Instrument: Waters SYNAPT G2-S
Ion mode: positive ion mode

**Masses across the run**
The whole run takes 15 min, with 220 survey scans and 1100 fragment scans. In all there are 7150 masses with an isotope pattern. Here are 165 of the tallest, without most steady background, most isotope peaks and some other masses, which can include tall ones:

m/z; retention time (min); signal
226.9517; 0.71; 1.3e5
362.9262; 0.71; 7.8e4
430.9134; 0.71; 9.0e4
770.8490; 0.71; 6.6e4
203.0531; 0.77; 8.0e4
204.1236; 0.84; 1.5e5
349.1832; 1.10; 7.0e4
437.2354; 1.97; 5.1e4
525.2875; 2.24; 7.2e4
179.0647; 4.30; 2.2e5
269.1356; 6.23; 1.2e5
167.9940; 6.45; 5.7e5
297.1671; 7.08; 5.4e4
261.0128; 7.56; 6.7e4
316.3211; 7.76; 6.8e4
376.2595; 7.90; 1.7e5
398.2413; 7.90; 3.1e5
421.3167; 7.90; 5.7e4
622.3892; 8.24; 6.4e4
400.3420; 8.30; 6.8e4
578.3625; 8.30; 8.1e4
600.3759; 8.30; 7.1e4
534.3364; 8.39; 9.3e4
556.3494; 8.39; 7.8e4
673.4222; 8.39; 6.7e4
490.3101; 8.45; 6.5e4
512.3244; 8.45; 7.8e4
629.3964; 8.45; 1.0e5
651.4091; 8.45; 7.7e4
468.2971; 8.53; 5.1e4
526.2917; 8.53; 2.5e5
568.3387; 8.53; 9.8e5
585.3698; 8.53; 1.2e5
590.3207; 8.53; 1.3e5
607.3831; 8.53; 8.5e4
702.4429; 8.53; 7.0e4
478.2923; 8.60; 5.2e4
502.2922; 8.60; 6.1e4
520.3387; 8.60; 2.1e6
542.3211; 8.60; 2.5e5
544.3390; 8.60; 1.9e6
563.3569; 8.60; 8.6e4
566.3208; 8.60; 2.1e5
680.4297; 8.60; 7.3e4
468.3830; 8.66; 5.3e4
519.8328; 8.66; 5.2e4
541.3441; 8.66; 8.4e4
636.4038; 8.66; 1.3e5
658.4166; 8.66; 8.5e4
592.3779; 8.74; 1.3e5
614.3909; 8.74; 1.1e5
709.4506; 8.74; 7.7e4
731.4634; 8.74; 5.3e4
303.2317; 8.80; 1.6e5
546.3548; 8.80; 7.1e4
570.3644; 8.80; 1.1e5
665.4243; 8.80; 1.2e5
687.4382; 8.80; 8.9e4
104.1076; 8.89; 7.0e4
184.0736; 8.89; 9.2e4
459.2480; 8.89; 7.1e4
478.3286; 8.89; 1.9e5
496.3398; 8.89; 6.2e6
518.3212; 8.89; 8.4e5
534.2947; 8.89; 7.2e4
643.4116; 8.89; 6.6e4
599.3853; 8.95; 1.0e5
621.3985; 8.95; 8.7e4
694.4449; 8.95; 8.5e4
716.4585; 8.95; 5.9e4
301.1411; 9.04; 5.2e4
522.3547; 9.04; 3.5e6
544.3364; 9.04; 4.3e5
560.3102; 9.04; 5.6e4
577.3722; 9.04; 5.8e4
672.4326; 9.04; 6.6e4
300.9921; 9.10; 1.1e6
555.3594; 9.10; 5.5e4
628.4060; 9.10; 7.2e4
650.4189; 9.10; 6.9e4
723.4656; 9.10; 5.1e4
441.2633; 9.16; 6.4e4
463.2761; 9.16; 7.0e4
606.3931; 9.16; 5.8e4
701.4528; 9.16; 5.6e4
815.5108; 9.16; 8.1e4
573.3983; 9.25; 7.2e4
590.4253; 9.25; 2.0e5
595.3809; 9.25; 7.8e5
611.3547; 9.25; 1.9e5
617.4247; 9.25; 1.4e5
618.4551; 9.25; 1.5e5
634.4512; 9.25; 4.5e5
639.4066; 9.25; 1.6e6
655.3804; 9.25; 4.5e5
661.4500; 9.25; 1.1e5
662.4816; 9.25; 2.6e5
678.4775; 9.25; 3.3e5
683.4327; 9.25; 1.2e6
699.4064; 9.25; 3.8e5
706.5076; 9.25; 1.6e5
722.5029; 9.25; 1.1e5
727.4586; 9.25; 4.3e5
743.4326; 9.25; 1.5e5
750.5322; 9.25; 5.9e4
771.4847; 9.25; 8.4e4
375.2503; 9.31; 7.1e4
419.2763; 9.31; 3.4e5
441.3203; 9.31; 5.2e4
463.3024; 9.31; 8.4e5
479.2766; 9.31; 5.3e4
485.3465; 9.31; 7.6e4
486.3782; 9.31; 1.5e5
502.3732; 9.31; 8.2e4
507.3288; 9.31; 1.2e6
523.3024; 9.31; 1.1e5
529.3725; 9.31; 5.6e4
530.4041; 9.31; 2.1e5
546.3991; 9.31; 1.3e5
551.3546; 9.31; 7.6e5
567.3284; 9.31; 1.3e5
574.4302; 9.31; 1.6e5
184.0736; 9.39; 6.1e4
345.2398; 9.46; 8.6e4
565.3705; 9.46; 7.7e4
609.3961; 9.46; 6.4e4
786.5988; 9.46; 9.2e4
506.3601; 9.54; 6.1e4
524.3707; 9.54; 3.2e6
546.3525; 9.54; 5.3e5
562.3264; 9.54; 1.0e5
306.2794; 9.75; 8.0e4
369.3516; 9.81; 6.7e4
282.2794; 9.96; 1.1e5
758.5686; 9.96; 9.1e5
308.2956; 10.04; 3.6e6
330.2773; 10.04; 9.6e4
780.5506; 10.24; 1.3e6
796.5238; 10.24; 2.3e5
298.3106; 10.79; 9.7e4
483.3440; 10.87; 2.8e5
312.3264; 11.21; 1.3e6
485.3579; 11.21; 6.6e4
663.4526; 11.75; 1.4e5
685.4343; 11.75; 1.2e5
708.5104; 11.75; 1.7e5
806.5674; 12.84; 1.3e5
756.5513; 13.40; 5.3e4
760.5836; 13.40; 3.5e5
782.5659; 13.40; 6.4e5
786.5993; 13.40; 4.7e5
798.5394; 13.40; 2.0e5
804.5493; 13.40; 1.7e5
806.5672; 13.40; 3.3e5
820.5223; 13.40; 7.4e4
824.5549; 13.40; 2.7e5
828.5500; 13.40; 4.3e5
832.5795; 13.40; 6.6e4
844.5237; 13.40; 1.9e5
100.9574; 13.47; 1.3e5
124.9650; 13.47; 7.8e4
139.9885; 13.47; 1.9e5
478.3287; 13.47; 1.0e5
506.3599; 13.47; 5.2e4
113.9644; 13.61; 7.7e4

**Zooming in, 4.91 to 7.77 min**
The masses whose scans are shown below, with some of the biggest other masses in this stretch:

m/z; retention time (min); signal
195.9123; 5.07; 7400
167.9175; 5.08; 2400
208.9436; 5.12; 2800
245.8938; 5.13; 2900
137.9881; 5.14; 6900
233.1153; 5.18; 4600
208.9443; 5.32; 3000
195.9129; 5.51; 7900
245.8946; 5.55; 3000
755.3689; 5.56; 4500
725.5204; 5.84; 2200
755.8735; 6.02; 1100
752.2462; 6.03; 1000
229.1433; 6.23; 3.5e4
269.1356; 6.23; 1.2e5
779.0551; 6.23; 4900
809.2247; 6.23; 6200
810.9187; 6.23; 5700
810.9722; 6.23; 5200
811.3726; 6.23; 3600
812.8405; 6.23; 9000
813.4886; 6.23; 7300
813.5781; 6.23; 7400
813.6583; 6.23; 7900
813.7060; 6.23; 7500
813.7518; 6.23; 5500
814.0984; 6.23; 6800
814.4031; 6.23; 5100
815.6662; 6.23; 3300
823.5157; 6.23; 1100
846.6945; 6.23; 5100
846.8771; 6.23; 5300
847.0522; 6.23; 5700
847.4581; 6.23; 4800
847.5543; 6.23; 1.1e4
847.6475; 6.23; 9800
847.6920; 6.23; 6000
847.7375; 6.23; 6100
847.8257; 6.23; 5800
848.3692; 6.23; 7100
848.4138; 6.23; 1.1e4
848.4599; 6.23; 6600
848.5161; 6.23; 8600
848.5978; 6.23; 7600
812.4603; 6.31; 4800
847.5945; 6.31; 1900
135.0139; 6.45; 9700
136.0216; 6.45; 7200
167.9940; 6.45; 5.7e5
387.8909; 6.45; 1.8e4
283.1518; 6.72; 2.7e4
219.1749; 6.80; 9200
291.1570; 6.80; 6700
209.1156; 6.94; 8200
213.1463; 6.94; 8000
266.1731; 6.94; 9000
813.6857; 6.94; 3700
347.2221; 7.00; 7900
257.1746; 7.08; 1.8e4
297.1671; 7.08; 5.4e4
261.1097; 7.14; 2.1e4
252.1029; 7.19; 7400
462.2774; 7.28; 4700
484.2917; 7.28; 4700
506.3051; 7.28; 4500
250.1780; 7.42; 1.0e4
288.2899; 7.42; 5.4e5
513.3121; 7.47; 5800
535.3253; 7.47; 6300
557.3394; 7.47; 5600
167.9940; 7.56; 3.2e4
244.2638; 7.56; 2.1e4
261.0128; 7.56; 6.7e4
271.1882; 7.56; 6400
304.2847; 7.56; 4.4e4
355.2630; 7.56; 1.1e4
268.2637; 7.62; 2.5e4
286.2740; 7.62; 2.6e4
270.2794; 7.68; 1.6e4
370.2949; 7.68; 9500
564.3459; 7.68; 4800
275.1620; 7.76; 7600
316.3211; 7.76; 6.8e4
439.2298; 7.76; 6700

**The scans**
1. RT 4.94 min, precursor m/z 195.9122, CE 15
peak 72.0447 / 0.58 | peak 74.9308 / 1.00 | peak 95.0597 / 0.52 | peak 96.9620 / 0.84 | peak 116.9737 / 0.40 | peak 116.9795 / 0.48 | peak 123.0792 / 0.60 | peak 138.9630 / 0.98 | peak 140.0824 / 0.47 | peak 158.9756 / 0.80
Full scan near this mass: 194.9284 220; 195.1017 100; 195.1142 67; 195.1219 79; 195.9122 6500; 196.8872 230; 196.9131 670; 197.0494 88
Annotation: Reads as inorganic or metal-containing ion. A better scan would help confirm this.

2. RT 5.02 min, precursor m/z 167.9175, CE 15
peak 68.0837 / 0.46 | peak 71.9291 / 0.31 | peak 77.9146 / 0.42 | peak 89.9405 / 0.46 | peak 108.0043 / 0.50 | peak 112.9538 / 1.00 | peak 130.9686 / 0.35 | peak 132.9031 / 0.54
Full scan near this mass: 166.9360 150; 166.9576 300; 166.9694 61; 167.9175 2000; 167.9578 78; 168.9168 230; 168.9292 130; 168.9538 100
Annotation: Reads as inorganic or metal-containing ion.

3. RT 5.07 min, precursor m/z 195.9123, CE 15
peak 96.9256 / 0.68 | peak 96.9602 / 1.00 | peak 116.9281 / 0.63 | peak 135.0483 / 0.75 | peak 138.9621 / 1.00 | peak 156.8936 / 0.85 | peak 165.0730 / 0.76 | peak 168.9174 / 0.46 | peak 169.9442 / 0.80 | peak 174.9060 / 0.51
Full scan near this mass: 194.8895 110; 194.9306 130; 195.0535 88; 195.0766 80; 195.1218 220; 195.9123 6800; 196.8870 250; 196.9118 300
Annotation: Reads as inorganic or metal-containing ion. A better scan would help confirm this.

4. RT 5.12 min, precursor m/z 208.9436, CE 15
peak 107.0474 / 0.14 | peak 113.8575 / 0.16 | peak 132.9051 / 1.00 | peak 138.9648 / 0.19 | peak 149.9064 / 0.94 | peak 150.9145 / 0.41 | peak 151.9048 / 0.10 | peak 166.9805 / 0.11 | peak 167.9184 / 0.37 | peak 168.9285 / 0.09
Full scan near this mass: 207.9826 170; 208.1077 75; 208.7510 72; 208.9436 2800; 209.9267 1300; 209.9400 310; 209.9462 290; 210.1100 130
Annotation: Reads as inorganic or metal-containing ion.

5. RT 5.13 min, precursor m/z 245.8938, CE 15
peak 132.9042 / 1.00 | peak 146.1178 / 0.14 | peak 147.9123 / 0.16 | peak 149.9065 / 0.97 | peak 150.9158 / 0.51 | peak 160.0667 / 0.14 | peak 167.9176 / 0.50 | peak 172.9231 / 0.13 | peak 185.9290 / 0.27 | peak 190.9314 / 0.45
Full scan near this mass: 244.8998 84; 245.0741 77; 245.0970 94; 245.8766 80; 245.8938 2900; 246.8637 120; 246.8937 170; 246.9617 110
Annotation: Reads as inorganic or metal-containing ion.

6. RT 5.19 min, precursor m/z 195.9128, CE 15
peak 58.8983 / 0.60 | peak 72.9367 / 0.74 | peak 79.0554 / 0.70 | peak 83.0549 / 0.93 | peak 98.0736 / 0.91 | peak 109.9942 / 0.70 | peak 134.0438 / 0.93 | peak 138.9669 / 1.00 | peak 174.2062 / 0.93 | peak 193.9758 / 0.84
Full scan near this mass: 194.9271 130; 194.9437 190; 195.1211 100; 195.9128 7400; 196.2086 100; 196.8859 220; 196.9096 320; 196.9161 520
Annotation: Reads as inorganic or metal-containing ion. A better scan would help confirm this.

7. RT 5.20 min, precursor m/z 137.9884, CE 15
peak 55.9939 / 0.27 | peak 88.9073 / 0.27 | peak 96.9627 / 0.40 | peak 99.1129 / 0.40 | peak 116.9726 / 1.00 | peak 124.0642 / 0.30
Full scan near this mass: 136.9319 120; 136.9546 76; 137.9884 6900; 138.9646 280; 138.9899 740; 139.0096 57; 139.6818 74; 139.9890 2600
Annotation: Reads as inorganic or metal-containing ion. A better scan would help confirm this.

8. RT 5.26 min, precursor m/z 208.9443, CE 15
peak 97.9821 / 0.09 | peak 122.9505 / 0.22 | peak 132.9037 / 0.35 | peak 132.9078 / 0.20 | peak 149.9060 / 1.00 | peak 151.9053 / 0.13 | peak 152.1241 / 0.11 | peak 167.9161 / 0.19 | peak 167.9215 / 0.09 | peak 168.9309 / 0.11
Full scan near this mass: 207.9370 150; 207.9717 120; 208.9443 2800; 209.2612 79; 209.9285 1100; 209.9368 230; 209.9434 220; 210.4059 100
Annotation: Reads as inorganic or metal-containing ion. A better scan would help confirm this.

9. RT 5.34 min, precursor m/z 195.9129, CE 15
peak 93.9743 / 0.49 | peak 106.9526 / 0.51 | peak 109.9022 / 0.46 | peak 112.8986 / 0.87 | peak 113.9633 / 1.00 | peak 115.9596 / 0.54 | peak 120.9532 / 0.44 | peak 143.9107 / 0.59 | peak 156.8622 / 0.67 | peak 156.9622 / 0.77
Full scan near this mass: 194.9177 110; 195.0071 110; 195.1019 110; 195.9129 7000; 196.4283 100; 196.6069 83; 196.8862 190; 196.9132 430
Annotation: Reads as inorganic or metal-containing ion. A better scan would help confirm this.

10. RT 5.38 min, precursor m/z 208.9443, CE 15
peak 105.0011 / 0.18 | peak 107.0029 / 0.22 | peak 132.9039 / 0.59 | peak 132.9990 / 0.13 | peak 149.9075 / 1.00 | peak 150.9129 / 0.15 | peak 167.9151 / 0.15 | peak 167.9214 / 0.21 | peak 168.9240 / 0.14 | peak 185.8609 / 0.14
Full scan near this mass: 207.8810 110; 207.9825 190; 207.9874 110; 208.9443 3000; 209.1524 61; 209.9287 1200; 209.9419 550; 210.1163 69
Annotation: Reads as inorganic or metal-containing ion. A better scan would help confirm this.

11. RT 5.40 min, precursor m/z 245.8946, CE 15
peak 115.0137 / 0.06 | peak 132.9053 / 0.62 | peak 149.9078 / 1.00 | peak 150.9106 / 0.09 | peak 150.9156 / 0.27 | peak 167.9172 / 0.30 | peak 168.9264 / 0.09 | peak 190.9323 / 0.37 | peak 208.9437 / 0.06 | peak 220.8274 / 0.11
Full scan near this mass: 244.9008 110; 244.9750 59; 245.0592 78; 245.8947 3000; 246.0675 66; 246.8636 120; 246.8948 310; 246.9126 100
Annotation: Reads as inorganic or metal-containing ion.

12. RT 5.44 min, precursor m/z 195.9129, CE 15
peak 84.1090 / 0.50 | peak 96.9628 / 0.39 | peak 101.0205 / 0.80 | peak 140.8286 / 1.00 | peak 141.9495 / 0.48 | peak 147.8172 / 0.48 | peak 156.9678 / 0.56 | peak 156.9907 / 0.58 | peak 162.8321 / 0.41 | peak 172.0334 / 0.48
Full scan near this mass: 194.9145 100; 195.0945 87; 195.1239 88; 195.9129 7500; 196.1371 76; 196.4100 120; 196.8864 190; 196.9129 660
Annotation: Reads as inorganic or metal-containing ion. A better scan would help confirm this.

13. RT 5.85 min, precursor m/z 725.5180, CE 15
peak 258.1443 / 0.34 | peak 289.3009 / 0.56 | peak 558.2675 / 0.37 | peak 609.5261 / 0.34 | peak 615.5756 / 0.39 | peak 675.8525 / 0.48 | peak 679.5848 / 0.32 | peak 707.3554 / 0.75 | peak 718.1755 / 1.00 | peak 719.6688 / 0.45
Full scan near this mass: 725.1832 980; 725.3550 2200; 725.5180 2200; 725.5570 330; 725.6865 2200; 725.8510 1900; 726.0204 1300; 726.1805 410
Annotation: Not annotated. The spectrum may be mixed.

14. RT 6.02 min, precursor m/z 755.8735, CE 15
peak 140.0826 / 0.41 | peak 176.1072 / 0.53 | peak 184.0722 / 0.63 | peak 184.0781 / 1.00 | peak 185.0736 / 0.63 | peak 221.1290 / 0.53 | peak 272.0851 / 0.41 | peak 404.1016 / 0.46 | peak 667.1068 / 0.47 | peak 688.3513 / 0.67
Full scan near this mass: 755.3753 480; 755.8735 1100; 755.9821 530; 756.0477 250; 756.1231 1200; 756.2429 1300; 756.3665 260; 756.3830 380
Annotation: No annotation. The spectrum may be mixed.

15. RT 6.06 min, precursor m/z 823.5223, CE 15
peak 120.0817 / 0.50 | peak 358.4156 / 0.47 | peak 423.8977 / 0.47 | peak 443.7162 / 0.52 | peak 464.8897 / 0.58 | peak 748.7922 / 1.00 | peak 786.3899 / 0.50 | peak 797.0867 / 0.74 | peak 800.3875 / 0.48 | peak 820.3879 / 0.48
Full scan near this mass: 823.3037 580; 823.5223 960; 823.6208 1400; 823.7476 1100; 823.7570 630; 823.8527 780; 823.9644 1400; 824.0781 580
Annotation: Not annotated. The spectrum may be mixed.

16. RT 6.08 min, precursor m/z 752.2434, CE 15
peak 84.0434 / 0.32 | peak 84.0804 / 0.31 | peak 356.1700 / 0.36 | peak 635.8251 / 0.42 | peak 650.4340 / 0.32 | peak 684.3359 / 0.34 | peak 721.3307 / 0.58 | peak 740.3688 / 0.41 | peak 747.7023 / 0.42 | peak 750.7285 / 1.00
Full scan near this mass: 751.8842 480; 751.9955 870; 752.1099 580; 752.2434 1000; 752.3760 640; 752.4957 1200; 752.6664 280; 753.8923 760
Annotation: Unknown. The spectrum may be mixed.

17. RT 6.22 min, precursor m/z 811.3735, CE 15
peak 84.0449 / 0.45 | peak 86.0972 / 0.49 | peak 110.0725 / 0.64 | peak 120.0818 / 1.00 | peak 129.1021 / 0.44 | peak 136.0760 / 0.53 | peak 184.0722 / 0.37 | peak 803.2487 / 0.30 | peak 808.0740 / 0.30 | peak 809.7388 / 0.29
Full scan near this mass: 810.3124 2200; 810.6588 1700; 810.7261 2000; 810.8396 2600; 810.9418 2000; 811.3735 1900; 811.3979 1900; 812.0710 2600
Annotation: No confident match or formula. The spectrum may be mixed.

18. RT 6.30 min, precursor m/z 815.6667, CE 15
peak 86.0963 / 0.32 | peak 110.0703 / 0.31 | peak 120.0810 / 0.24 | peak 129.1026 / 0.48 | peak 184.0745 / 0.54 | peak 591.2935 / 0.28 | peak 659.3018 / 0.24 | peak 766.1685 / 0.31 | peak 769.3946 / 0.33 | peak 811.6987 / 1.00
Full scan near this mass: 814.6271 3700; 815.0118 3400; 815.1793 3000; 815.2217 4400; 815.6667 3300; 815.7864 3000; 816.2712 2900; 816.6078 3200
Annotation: No annotation. The spectrum may be mixed.

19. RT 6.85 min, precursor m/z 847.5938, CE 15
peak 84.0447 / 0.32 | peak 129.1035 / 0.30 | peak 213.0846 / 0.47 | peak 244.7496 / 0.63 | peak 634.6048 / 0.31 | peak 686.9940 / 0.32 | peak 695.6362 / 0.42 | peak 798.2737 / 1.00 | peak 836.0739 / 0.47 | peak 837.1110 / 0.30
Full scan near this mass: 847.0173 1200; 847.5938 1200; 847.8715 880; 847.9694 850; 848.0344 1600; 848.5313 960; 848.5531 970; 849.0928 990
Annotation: Best ion formula, uncertain: C48H84N2O8P+. This ion alone may not settle the call. Some main peaks are unassigned, so the spectrum may be mixed. The spectrum may be mixed.

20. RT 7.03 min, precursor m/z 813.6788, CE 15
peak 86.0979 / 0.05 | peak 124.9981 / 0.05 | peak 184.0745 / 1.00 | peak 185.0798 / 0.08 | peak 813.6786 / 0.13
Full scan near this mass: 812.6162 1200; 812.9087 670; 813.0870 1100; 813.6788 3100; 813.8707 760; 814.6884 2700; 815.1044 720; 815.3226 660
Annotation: Likely formula C47H93N2O6P ([M+H]+, ion C47H94N2O6P+). The spectrum may be mixed.
Peak formulas, by exact mass: 124.9981 C4HN2O3+ | 184.0745 C5H15NO4P+ | 813.6786 C47H94N2O6P+ precursor

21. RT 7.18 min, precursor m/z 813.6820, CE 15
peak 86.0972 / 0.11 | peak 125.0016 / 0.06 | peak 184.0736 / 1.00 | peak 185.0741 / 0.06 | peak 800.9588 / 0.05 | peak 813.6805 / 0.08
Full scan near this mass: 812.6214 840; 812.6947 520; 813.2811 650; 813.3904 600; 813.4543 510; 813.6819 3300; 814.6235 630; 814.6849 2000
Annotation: [M+H]+ of SM 42:2;O2, C47H93N2O6P. A better scan would help confirm this. The spectrum may be mixed.
Peak formulas, by exact mass: 86.0972 C5H12N+ | 184.0736 C5H15NO4P+ | 813.6805 C47H94N2O6P+ precursor

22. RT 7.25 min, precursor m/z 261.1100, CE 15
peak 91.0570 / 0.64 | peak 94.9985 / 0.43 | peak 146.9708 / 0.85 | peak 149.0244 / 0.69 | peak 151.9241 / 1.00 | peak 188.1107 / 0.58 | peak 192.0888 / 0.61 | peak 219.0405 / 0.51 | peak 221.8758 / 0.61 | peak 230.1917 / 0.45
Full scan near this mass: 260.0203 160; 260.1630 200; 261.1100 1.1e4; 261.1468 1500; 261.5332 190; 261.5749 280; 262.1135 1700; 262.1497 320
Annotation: Unknown.

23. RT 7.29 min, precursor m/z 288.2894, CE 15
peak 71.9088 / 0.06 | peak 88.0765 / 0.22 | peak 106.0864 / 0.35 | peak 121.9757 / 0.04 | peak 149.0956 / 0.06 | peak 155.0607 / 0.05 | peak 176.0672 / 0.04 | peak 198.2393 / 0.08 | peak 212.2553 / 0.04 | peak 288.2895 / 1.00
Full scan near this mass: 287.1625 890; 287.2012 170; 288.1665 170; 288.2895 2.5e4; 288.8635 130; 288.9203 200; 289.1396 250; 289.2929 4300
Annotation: Best ion formula, uncertain: C17H38NO2+.

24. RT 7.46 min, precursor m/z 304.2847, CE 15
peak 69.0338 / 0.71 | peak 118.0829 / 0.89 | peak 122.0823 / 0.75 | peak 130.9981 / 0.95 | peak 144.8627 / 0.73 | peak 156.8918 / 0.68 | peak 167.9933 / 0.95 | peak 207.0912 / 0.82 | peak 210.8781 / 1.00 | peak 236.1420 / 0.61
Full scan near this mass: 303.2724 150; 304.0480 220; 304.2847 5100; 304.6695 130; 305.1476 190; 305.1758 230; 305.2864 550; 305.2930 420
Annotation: Composition C17H38NO3+; not identified further. A better scan would help confirm this. Some main peaks are unassigned, so the spectrum may be mixed.

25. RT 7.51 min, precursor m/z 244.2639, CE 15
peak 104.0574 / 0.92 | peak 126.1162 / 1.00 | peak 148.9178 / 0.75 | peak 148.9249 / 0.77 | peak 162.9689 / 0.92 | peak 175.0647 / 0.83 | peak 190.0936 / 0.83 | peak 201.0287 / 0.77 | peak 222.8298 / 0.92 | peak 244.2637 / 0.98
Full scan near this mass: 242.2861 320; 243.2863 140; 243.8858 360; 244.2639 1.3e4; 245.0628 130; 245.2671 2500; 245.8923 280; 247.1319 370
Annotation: Best ion formula, uncertain: C15H34NO+. A better scan would help confirm this. Some main peaks are unassigned, so the spectrum may be mixed.

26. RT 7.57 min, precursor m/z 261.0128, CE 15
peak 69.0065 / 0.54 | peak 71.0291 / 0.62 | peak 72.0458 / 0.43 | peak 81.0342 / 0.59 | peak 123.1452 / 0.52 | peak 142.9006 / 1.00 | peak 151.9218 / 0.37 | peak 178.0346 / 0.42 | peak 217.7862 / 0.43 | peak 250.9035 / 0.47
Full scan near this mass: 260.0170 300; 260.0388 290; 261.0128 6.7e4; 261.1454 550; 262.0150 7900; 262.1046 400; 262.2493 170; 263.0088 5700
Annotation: No annotation.

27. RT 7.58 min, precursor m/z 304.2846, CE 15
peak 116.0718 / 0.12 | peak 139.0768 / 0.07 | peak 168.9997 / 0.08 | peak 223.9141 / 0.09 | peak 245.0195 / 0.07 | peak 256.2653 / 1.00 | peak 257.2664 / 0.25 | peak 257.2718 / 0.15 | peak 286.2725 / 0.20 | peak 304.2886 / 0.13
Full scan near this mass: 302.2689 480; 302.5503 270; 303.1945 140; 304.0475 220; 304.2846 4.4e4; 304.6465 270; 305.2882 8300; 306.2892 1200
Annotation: Best ion formula, uncertain: C17H38NO3+.
Peak formulas, by exact mass: 116.0718 C5H10NO2+ | 256.2653 C16H34NO+ loss of CH4O2 | 286.2725 C17H36NO2+ loss of H2O | 304.2886 C17H38NO3+ precursor

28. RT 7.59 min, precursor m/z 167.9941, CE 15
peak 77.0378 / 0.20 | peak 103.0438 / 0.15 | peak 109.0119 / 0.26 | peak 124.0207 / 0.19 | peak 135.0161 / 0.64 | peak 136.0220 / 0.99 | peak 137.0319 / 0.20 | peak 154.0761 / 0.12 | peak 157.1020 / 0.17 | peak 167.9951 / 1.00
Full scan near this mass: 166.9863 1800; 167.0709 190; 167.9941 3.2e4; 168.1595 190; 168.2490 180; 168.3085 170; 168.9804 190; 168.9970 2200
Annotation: Composition C7H6NS2+; not identified further. A better scan would help confirm this.

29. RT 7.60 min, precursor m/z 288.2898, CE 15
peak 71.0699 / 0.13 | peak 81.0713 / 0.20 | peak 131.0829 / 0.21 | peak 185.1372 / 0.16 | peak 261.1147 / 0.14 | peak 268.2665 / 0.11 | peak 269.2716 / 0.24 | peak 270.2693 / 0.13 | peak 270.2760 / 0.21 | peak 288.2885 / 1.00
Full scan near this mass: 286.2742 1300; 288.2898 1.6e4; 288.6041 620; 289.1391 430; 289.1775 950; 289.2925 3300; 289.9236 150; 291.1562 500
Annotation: Best ion formula, uncertain: C17H38NO2+. A better scan would help confirm this.

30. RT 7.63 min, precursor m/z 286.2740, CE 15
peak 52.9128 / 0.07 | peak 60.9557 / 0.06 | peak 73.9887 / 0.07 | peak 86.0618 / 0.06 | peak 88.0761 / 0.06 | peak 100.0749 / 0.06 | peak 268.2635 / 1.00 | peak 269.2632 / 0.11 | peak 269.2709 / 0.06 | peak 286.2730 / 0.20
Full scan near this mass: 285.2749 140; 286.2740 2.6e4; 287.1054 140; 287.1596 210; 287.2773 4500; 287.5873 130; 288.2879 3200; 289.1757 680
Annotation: Elutes with scan 27, whose fragments include this mass, so it may be a piece formed before the scan. Going by this scan only: Best ion formula, uncertain: C17H36NO2+.
Peak formulas, by exact mass: 88.0761 C4H10NO+ | 100.0749 C5H10NO+ | 268.2635 C17H34NO+ loss of H2O | 286.2730 C17H36NO2+ precursor

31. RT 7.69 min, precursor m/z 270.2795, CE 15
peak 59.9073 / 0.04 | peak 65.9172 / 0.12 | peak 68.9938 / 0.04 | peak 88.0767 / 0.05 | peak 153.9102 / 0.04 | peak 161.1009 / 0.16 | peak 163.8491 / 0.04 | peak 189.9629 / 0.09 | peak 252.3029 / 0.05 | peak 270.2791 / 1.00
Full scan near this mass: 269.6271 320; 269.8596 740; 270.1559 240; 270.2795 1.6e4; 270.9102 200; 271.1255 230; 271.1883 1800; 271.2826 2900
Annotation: No confident match or formula.

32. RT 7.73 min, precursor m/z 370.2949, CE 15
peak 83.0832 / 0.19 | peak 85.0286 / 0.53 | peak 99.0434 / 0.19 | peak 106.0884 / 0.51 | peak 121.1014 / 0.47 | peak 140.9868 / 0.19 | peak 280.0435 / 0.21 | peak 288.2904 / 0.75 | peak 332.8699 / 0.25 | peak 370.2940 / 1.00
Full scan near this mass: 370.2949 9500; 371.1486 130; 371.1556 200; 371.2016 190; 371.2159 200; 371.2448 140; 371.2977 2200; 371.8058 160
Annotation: Unknown.

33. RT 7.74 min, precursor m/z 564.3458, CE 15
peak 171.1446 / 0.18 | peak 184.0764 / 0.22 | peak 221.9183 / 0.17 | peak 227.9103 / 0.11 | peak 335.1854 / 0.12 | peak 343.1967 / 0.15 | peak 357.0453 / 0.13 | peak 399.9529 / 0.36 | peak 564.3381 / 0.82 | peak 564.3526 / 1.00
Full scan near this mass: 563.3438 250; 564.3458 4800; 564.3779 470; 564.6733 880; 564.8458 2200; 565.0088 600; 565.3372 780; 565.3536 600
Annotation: Not annotated. The spectrum may be mixed.

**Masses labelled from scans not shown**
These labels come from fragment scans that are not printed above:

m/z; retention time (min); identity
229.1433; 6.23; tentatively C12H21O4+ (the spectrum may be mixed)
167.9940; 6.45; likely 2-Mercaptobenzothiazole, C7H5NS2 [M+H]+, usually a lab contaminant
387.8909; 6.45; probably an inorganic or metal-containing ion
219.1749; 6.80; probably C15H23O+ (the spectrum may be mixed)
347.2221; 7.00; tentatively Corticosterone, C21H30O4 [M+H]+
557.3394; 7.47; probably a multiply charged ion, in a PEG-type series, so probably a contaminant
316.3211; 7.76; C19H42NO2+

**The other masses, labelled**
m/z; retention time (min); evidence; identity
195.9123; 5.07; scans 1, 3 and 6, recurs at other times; probably an inorganic or metal-containing ion (perhaps background, or a peak's tail)
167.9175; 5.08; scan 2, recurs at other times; probably an inorganic or metal-containing ion (perhaps background, or a peak's tail)
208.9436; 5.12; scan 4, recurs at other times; probably an inorganic or metal-containing ion (perhaps background, or a peak's tail)
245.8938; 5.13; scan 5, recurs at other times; probably an inorganic or metal-containing ion (perhaps background, or a peak's tail)
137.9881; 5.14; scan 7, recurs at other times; probably an inorganic or metal-containing ion (perhaps background, or a peak's tail)
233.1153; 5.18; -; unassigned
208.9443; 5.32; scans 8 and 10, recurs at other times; probably an inorganic or metal-containing ion (perhaps background, or a peak's tail)
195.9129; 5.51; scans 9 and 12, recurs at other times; probably an inorganic or metal-containing ion (perhaps background, or a peak's tail)
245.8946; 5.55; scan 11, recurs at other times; probably an inorganic or metal-containing ion (perhaps background, or a peak's tail)
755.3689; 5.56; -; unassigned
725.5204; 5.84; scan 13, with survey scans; probably an isotope peak of 725.1902
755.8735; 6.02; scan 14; unassigned
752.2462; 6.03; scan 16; unassigned
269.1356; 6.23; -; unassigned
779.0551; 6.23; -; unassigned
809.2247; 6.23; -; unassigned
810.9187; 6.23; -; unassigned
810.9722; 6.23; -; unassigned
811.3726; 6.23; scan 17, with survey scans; probably an isotope peak of 810.7035
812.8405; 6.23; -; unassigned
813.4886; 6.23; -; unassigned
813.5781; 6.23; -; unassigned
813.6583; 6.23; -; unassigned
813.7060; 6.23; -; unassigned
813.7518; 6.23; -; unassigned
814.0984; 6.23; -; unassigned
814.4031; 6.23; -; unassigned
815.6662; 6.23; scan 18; unassigned
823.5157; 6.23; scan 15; unassigned
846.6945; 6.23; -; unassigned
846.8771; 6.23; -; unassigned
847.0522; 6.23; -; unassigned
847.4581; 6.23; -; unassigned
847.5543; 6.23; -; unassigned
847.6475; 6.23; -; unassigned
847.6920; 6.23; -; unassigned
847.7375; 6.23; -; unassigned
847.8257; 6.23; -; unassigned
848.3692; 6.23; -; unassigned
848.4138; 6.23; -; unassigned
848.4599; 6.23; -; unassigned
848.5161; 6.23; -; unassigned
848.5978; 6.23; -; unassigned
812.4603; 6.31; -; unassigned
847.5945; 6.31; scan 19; tentatively C48H84N2O8P+ (the spectrum may be mixed)
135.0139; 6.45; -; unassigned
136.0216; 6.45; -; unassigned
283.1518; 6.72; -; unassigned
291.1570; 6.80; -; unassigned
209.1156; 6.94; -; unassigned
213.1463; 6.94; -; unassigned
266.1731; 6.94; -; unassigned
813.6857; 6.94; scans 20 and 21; likely SM 42:2;O2, C47H93N2O6P [M+H]+ (the spectrum may be mixed)
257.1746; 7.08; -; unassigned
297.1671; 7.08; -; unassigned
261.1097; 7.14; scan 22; unassigned
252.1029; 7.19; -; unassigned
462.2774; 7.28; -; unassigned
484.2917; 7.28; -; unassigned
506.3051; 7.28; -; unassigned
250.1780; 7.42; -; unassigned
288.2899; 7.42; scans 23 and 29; tentatively C17H38NO2+
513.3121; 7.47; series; likely an ethoxylated polymer, one of a series with steps of C2H4O
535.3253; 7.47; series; likely an ethoxylated polymer, one of a series with steps of C2H4O
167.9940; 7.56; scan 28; probably C7H6NS2+
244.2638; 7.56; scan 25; tentatively C15H34NO+ (the spectrum may be mixed)
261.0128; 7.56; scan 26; unassigned
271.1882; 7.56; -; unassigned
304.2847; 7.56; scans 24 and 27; probably C17H38NO3+ (the spectrum may be mixed)
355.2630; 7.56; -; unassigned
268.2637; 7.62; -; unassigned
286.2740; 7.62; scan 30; tentatively C17H36NO2+
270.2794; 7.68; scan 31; unassigned
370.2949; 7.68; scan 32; unassigned
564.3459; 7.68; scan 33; unassigned
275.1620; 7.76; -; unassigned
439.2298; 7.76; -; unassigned